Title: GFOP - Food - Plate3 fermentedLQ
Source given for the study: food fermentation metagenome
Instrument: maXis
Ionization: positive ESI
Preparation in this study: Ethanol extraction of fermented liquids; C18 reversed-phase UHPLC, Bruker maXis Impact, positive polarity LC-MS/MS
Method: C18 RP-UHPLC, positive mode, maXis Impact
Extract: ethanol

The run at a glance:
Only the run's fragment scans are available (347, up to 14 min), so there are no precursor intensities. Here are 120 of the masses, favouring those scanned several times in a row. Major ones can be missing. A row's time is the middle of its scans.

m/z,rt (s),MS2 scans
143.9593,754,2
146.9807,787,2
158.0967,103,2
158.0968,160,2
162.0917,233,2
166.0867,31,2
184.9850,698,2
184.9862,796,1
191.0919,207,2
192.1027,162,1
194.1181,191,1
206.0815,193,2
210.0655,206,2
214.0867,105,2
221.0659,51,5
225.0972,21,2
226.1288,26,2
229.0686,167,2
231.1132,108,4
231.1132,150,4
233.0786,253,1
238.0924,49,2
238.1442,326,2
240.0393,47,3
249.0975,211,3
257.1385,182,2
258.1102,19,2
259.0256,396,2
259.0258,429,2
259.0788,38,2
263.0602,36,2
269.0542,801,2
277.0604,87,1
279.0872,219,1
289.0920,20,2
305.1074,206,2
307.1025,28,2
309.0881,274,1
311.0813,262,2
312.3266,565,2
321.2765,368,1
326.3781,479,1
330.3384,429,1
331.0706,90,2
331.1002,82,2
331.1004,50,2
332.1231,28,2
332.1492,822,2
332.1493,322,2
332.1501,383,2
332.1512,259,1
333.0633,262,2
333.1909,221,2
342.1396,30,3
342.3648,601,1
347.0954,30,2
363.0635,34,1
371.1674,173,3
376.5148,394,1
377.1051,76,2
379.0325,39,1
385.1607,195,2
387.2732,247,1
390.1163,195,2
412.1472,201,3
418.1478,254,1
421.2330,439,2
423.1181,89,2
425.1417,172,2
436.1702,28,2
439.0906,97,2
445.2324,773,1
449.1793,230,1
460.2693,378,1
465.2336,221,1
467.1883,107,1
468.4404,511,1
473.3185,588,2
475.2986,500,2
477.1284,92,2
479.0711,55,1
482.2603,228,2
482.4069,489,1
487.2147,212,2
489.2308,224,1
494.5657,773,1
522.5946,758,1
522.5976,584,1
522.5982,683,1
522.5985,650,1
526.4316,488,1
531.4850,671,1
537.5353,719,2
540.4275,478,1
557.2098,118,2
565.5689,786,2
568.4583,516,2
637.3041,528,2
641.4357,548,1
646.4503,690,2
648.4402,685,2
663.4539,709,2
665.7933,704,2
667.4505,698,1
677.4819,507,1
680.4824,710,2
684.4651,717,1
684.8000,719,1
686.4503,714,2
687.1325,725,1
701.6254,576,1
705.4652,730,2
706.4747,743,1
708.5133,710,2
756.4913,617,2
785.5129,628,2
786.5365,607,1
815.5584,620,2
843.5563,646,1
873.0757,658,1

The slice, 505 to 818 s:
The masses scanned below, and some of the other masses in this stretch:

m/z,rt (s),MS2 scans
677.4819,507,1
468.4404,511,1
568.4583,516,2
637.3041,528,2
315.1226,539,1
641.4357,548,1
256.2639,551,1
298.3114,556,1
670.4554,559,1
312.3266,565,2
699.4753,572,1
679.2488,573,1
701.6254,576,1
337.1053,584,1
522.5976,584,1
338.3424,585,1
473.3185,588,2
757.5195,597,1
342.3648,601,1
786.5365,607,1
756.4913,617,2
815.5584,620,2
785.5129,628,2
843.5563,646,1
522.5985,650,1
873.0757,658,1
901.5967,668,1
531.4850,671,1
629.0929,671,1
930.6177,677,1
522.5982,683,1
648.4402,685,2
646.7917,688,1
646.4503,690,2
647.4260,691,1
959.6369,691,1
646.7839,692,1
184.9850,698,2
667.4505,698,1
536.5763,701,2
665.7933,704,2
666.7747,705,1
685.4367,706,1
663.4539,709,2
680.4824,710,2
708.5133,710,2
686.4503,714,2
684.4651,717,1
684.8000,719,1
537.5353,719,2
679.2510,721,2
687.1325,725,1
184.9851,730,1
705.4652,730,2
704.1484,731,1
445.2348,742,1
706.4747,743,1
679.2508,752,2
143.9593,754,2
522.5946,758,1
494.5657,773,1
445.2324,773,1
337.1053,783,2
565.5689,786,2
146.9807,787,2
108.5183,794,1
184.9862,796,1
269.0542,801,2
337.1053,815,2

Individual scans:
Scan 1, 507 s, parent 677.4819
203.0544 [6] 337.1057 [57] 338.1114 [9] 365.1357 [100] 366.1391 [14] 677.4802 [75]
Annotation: Ion formula probably C34H70NaO11+. Another ion of the same compound would help confirm this.

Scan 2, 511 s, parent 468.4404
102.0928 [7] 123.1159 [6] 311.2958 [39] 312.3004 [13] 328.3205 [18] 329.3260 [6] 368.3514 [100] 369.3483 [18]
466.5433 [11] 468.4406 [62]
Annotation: [M+H]+ of C29H57NO3; a weak lead is CCCCCCCCCCCCCCCCCC(=O)OCCN1C(C)(C)CC(O)CC1(C)C or something close to it. Likely class: Fatty Acyls.
Fragment ions:
  m/z 468.4406 C29H58NO3+ (precursor)
  m/z 368.3514 C23H46NO2+
  m/z 328.3205 C20H42NO2+
  m/z 311.2958 C20H39O2+
  m/z 123.1159 C9H15+
  m/z 102.0928 C5H12NO+

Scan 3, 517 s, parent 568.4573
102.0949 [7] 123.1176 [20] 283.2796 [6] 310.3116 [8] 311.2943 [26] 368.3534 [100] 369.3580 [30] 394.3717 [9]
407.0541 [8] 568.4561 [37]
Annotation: C33H62NO6+; most likely C33H61NO6 as [M+H]+. No structure assigned. A better scan would help confirm this.
Ranked candidates for C33H61NO6 [M+H]+:
  CCCCCCCCCCCCCCCCCC(=O)OCCN1C(C)(C)CC(OC(=O)CCC(=O)O)CC1(C)C (in silico) 0.18
  none of these 0.82
Fragment ions:
  m/z 568.4561 C33H62NO6+ (precursor)
  m/z 394.3717 C25H48NO2+
  m/z 368.3534 C23H46NO2+
  m/z 311.2943 C20H39O2+
  m/z 310.3116 C20H40NO+
  m/z 123.1176 C9H15+

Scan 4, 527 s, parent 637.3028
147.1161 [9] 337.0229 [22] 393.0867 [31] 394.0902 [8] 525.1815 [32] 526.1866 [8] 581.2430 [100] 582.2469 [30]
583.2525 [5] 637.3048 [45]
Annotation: Ion formula probably C33H51O8P2+.
Ranked candidates for C33H50O8P2 [M+H]+:
  CC(C)(C)c1ccc(OP2(=O)OCC3(CO2)COP(=O)(Oc2ccc(C(C)(C)C)cc2C(C)(C)C)OC3)c(C(C)(C)C)c1 0.47
  none of these 0.53
Fragment ions:
  m/z 637.3048 C33H51O8P2+ (precursor)
  m/z 581.2430 C29H43O8P2+
  m/z 525.1815 C25H35O8P2+
  m/z 393.0867 C15H23O8P2+
  m/z 147.1161 C11H15+

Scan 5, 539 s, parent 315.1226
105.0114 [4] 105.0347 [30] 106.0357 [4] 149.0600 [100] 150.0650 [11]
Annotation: Likely Diethylene glycol dibenzoate, O=C(OCCOCCOC(=O)c1ccccc1)c1ccccc1 (C18H18O5, [M+H]+).
Ranked candidates for C18H18O5 [M+H]+:
  Diethylene glycol dibenzoate, O=C(OCCOCCOC(=O)c1ccccc1)c1ccccc1 0.84
  none of these 0.16
Fragment ions:
  m/z 149.0600 C9H9O2+
  m/z 105.0347 C7H5O+ benzoyl

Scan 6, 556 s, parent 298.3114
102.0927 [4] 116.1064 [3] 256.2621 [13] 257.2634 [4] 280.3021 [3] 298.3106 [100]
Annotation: [M+H]+ of C19H39NO; a weak lead is N-ethylheptadecanamide, CCCCCCCCCCCCCCCCC(=O)NCC or something close to it. Likely class: Fatty Acyls.
Fragment ions:
  m/z 298.3106 C19H40NO+ (precursor)
  m/z 280.3021 C19H38N+
  m/z 256.2621 C16H34NO+
  m/z 116.1064 C6H14NO+
  m/z 102.0927 C5H12NO+

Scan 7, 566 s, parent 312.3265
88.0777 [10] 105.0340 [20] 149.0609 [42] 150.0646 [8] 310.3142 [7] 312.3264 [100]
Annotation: The ion is C20H42NO+. A better scan would help confirm this.

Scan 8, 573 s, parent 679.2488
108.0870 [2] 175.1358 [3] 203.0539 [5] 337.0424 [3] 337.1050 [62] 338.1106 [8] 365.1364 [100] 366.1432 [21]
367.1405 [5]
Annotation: Formula: undetermined. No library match.

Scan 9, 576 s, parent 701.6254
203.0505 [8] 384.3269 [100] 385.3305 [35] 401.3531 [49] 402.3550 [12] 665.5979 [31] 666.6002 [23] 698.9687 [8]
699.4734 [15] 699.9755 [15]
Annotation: Ion formula probably C44H81N2O4+. Likely class: Fatty Acyls.
Ranked candidates for C44H80N2O4 [M+H]+:
  CCCCCCC(O)CCCCCCCCCCC(=O)NCc1cccc(CNC(=O)CCCCCCCCCCC(O)CCCCCC)c1 0.28
  CCCCCCC(O)CCCCCCCCCCC(=O)NCc1ccc(CNC(=O)CCCCCCCCCCC(O)CCCCCC)cc1 0.17
  CCCCCCCC(O)CCCCCCCCCC(=O)NCc1cccc(CNC(=O)CCCCCCCCCC(O)CCCCCCC)c1 0.03
  none of these 0.52
Fragment ions:
  m/z 665.5979 C44H77N2O2+
  m/z 401.3531 C26H45N2O+
  m/z 384.3269 C26H42NO+

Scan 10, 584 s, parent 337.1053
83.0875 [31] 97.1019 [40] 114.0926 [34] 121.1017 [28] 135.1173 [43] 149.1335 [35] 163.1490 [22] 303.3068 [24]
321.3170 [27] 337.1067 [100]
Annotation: Small ions: 149.1335 C11H17+, 135.1173 C10H15+, 121.1017 C9H13+, 114.0926 C6H12NO+, 97.1019 C7H13+. Formula: undetermined. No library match.

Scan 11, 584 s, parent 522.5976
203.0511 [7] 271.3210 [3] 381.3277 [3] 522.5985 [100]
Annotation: The ion is C36H76N+.

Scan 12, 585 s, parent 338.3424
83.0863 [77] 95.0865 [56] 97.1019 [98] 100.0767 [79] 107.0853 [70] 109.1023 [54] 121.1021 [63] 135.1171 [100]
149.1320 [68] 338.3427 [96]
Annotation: C22H44NO+; most likely C22H43NO as [M+H]+. No structure assigned. Likely class: Fatty Acyls.
Fragment ions:
  m/z 338.3427 C22H44NO+ (precursor)
  m/z 149.1320 C11H17+
  m/z 135.1171 C10H15+
  m/z 121.1021 C9H13+
  m/z 109.1023 C8H13+
  m/z 107.0853 C8H11+
  m/z 100.0767 C5H10NO+
  m/z 97.1019 C7H13+
  m/z 95.0865 C7H11+
  m/z 83.0863 C6H11+

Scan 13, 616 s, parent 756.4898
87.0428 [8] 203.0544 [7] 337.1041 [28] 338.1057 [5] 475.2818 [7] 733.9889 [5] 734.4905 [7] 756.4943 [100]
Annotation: Ion formula probably C40H70NO12+. A better scan would help confirm this.

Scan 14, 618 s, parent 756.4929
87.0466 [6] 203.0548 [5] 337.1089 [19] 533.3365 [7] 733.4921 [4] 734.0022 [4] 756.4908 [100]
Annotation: Ion formula probably C40H70NO12+. A better scan would help confirm this.
Ranked candidates for C40H69NO12 [M+H]+:
  Mitemcinal, CCC1OC(=O)C(C)C(OC2CC(C)(OC)C(O)C(C)O2)C(C)C(OC2OC(C)CC(N(C)C(C)C)C2O)C2(C)CC(C)=C(O2)C(C)C(=O)C1(C)OC 0.18
  none of these 0.82
Fragment ions:
  m/z 756.4908 C40H70NO12+ (precursor)
  m/z 337.1089 C20H17O5+
  m/z 203.0548 C8H11O6+

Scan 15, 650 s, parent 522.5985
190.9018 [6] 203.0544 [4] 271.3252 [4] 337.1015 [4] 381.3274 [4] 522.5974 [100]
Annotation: Ion formula probably C36H76N+.

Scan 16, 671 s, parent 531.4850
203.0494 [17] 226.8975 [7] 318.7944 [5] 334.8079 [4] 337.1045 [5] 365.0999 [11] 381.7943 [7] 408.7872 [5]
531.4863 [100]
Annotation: The ion is C32H64N2NaO2+. Another ion of the same compound would help confirm this.

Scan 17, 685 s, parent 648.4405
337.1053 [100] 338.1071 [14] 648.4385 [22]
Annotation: Formula candidates: C37H63NO6P+, score 0.08. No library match.

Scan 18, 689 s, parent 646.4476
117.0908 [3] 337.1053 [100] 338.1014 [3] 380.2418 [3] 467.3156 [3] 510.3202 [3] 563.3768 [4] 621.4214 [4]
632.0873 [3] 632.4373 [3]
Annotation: Formula candidates: C41H60NO5+, score 0.27. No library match.

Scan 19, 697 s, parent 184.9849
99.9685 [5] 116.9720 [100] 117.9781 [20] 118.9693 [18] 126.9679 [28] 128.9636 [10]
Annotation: Reads as inorganic or metal-containing ion.

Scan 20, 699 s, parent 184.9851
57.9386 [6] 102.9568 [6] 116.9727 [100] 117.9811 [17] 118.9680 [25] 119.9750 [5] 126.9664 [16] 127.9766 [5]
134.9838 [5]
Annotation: Reads as inorganic or metal-containing ion.

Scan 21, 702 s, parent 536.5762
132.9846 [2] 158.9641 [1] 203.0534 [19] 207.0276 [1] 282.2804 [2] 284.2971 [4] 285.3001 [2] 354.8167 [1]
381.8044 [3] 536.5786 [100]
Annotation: Ion formula probably C36H74NO+. A better scan would help confirm this.

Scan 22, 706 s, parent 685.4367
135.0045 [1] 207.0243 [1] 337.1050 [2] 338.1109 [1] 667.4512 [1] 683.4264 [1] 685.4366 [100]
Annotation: The ion is C42H63NaO4P+. Another ion of the same compound would help confirm this.

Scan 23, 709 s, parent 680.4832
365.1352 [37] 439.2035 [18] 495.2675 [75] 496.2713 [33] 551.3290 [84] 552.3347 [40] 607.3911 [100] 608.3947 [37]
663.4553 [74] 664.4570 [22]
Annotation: Likely Tris(2,4-di-tert-butylphenyl)phosphate, CC(C)(C)c1ccc(OP(=O)(Oc2ccc(C(C)(C)C)cc2C(C)(C)C)Oc2ccc(C(C)(C)C)cc2C(C)(C)C)c(C(C)(C)C)c1 (C42H63O4P, [M+NH4]+). Likely class: Organic phosphoric acids and derivatives.
Ranked candidates for C42H63O4P [M+NH4]+:
  Tris(2,4-di-tert-butylphenyl)phosphate, CC(C)(C)c1ccc(OP(=O)(Oc2ccc(C(C)(C)C)cc2C(C)(C)C)Oc2ccc(C(C)(C)C)cc2C(C)(C)C)c(C(C)(C)C)c1 0.82
  none of these 0.18
Fragment ions:
  m/z 663.4553 C42H64O4P+
  m/z 607.3911 C38H56O4P+
  m/z 551.3290 C34H48O4P+
  m/z 495.2675 C30H40O4P+
  m/z 439.2035 C26H32O4P+

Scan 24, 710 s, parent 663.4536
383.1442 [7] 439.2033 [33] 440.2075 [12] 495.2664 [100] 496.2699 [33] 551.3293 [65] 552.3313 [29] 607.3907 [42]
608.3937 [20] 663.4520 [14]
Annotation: Comes out with scan 23, and together they fit one molecule, C42H63O4P, as [M+NH4]+ there and [M+H]+ here. Tris(2,4-di-tert-butylphenyl)phosphate, C42H63O4P, [M+H]+, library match (level 2). SMILES CC(C)(C)c1ccc(OP(=O)(Oc2ccc(C(C)(C)C)cc2C(C)(C)C)Oc2ccc(C(C)(C)C)cc2C(C)(C)C)c(C(C)(C)C)c1. (Organic acids and derivatives / Organic phosphoric acids and derivatives).
Fragment ions:
  m/z 663.4520 C42H64O4P+ (precursor)
  m/z 607.3907 C38H56O4P+
  m/z 551.3293 C34H48O4P+
  m/z 495.2664 C30H40O4P+
  m/z 439.2033 C26H32O4P+
  m/z 383.1442 C22H24O4P+

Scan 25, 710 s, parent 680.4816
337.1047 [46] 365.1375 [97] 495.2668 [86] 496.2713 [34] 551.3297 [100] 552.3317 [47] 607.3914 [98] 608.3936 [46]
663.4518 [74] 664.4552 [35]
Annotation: Ion formula probably C42H67NO4P+. Likely class: Organic phosphoric acids and derivatives. A better scan would help confirm this.
Fragment ions:
  m/z 663.4518 C42H64O4P+
  m/z 607.3914 C38H56O4P+
  m/z 551.3297 C34H48O4P+
  m/z 495.2668 C30H40O4P+

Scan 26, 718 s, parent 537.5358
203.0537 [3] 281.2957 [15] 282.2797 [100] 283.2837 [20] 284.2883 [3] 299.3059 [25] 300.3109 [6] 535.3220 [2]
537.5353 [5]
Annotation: [M+H]+ of C34H68N2O2; a weak lead is N-[2-(hexadecanoylamino)ethyl]hexadecanamide, CCCCCCCCCCCCCCCC(=O)NCCNC(=O)CCCCCCCCCCCCCCC or something close to it. Likely class: Fatty Acyls.
Fragment ions:
  m/z 537.5353 C34H69N2O2+ (precursor)
  m/z 299.3059 C18H39N2O+
  m/z 282.2797 C18H36NO+
  m/z 281.2957 C18H37N2+

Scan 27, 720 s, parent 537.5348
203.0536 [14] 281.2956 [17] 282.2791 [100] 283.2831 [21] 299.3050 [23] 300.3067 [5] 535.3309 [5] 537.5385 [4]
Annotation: Formula candidates: C34H69N2O2+, score 0.40. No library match.

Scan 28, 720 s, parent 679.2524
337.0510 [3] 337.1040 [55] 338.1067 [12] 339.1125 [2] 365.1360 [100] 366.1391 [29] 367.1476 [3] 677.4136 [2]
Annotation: Formula candidates: C38H40NaO10+, score 0.09. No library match.

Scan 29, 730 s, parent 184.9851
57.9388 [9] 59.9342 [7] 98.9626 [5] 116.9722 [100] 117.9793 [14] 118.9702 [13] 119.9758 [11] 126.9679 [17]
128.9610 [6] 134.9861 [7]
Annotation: Reads as inorganic or metal-containing ion.

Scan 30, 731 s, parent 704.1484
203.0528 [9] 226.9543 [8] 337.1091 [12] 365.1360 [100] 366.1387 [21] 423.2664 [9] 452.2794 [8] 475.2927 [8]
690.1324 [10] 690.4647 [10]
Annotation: Formula: undetermined. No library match.

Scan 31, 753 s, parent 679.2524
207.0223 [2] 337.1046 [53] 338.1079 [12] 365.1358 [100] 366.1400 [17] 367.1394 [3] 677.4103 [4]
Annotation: Formula candidates: C40H39O10+, score 0.15. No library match.

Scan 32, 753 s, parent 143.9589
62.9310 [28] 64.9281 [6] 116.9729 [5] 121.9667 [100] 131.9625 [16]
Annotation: Reads as inorganic or metal-containing ion.

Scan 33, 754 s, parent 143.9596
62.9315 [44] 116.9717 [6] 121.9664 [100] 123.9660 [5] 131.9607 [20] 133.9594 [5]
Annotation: Reads as inorganic or metal-containing ion.

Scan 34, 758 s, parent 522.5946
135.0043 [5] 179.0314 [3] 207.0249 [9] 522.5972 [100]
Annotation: Ion formula probably C36H76N+.

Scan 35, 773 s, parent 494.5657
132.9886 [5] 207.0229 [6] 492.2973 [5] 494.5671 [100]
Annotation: Ion formula probably C34H72N+.

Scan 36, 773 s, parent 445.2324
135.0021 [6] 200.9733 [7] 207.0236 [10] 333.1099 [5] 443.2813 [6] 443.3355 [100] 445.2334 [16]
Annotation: Ion formula probably C20H39NaO7P+. A better scan would help confirm this. Much of the strong signal is not assigned to this ion.

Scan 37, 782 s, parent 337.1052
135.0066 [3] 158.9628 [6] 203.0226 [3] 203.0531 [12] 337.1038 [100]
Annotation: Ion formula probably C18H18NaO5+. A better scan would help confirm this.

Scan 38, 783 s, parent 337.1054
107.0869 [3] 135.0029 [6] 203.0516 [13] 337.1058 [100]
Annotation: Ion formula probably C18H18NaO5+. A better scan would help confirm this.

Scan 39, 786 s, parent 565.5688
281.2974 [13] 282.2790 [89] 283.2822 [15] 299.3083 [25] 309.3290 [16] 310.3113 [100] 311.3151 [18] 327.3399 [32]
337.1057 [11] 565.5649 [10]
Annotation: [M+H]+ of C36H72N2O2; a weak lead is N-[2-(hexadecanoylamino)ethyl]octadecanamide, CCCCCCCCCCCCCCCCCC(=O)NCCNC(=O)CCCCCCCCCCCCCCC or something close to it. Likely class: Fatty Acyls.
Fragment ions:
  m/z 565.5649 C36H73N2O2+ (precursor)
  m/z 327.3399 C20H43N2O+
  m/z 310.3113 C20H40NO+
  m/z 309.3290 C20H41N2+
  m/z 299.3083 C18H39N2O+
  m/z 282.2790 C18H36NO+
  m/z 281.2974 C18H37N2+

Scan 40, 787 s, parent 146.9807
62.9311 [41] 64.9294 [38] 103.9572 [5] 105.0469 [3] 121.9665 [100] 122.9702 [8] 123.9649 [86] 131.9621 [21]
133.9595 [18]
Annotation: Reads as inorganic or metal-containing ion.

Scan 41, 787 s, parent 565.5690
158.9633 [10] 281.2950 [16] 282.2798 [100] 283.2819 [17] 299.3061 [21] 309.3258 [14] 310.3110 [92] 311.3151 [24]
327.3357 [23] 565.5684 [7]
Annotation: [M+H]+ of C36H72N2O2; a weak lead is N-[2-(hexadecanoylamino)ethyl]octadecanamide, CCCCCCCCCCCCCCCCCC(=O)NCCNC(=O)CCCCCCCCCCCCCCC or something close to it. Likely class: Fatty Acyls.
Fragment ions:
  m/z 565.5684 C36H73N2O2+ (precursor)
  m/z 327.3357 C20H43N2O+
  m/z 310.3110 C20H40NO+
  m/z 309.3258 C20H41N2+
  m/z 299.3061 C18H39N2O+
  m/z 282.2798 C18H36NO+
  m/z 281.2950 C18H37N2+

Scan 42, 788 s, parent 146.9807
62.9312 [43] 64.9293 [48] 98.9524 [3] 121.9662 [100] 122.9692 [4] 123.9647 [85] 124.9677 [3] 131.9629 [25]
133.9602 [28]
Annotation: Reads as inorganic or metal-containing ion.

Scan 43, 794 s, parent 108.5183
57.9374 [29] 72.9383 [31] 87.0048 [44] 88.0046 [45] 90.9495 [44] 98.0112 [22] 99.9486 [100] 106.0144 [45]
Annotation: Reads as inorganic or metal-containing ion.

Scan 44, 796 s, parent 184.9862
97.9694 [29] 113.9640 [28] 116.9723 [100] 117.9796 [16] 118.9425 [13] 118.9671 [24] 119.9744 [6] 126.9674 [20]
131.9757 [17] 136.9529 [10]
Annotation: Reads as inorganic or metal-containing ion.

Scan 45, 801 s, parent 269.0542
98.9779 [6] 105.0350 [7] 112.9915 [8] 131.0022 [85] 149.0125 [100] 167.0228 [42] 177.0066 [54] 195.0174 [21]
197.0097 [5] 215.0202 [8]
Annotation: Reads as metal adduct ion.

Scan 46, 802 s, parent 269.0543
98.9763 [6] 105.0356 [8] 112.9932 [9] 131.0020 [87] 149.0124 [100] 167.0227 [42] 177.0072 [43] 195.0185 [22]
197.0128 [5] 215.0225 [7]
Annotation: Reads as metal adduct ion.

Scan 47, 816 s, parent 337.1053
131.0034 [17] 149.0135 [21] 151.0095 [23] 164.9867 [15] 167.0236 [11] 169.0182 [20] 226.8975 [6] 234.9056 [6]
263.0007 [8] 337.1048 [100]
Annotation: The ion is C18H18NaO5+. Another ion of the same compound would help confirm this. Much of the strong signal is not assigned to this ion.

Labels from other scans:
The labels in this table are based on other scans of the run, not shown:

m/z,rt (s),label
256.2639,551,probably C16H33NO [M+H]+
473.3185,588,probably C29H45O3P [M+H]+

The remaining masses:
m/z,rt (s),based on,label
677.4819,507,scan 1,tentatively C34H70NaO11+
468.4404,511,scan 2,"tentatively CCCCCCCCCCCCCCCCCC(=O)OCCN1C(C)(C)CC(O)CC1(C)C or an isomer, C29H57NO3 [M+H]+, usually a lab contaminant"
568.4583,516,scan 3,probably C33H61NO6 [M+H]+
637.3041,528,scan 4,tentatively C33H51O8P2+
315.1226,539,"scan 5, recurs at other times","likely Diethylene glycol dibenzoate, C18H18O5 [M+H]+, usually a lab contaminant (perhaps background, or a peak's tail)"
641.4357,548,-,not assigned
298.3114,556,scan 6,"tentatively N-ethylheptadecanamide or an isomer, C19H39NO [M+H]+, usually a lab contaminant"
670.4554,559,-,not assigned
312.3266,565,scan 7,probably C20H42NO+
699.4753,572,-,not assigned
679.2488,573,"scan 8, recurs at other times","not assigned (perhaps background, or a peak's tail)"
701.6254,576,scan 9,tentatively C44H81N2O4+
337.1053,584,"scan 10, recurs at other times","not assigned (perhaps background, or a peak's tail)"
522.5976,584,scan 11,probably C36H76N+
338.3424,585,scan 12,probably C22H43NO [M+H]+
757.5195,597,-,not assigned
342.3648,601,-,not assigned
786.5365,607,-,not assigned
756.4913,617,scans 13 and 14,tentatively C40H70NO12+
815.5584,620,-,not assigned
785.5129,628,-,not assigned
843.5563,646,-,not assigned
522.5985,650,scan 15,tentatively C36H76N+
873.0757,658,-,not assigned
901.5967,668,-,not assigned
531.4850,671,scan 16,probably C32H64N2NaO2+
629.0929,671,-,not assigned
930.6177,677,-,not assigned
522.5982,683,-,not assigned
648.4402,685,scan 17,not assigned
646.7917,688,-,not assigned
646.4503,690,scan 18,not assigned
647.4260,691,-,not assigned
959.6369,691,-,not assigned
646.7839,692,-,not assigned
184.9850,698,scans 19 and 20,probably an inorganic or metal-containing ion
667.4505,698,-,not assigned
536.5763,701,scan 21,tentatively C36H74NO+
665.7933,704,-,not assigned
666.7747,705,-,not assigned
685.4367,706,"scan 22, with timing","probably [M+Na]+ of the molecule that gives 663.4539 (putatively Tris(2,4-di-tert-butylphenyl)phosphate), usually a lab contaminant"
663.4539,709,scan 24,"putatively Tris(2,4-di-tert-butylphenyl)phosphate, C42H63O4P [M+H]+, usually a lab contaminant"
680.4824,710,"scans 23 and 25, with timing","probably [M+NH4]+ of the molecule that gives 663.4539 (putatively Tris(2,4-di-tert-butylphenyl)phosphate), usually a lab contaminant"
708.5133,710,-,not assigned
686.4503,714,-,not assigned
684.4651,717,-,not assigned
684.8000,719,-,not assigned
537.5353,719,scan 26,"tentatively N-[2-(hexadecanoylamino)ethyl]hexadecanamide or an isomer, C34H68N2O2 [M+H]+, usually a lab contaminant"
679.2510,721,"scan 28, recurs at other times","not assigned (perhaps background, or a peak's tail)"
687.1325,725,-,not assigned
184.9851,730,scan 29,probably an inorganic or metal-containing ion
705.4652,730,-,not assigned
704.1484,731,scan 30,not assigned
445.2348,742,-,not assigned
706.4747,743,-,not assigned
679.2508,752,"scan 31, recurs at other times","not assigned (perhaps background, or a peak's tail)"
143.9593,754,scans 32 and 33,probably an inorganic or metal-containing ion
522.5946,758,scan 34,tentatively C36H76N+
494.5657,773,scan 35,tentatively C34H72N+
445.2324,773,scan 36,tentatively C20H39NaO7P+ (the spectrum may be mixed)
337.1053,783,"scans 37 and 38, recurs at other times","tentatively C18H18NaO5+ (perhaps background, or a peak's tail)"
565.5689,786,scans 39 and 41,"tentatively N-[2-(hexadecanoylamino)ethyl]octadecanamide or an isomer, C36H72N2O2 [M+H]+, usually a lab contaminant"
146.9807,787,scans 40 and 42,probably an inorganic or metal-containing ion
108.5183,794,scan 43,probably an inorganic or metal-containing ion
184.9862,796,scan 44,probably an inorganic or metal-containing ion
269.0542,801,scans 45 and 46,probably a metal adduct ion
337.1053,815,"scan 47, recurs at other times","probably C18H18NaO5+ (the spectrum may be mixed) (perhaps background, or a peak's tail)"

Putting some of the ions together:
- At 709 s, 3 masses probably come from one molecule, putatively Tris(2,4-di-tert-butylphenyl)phosphate (C42H63O4P), usually a lab contaminant: 663.4539 [M+H]+, 685.4367 [M+Na]+ and 680.4824 [M+NH4]+.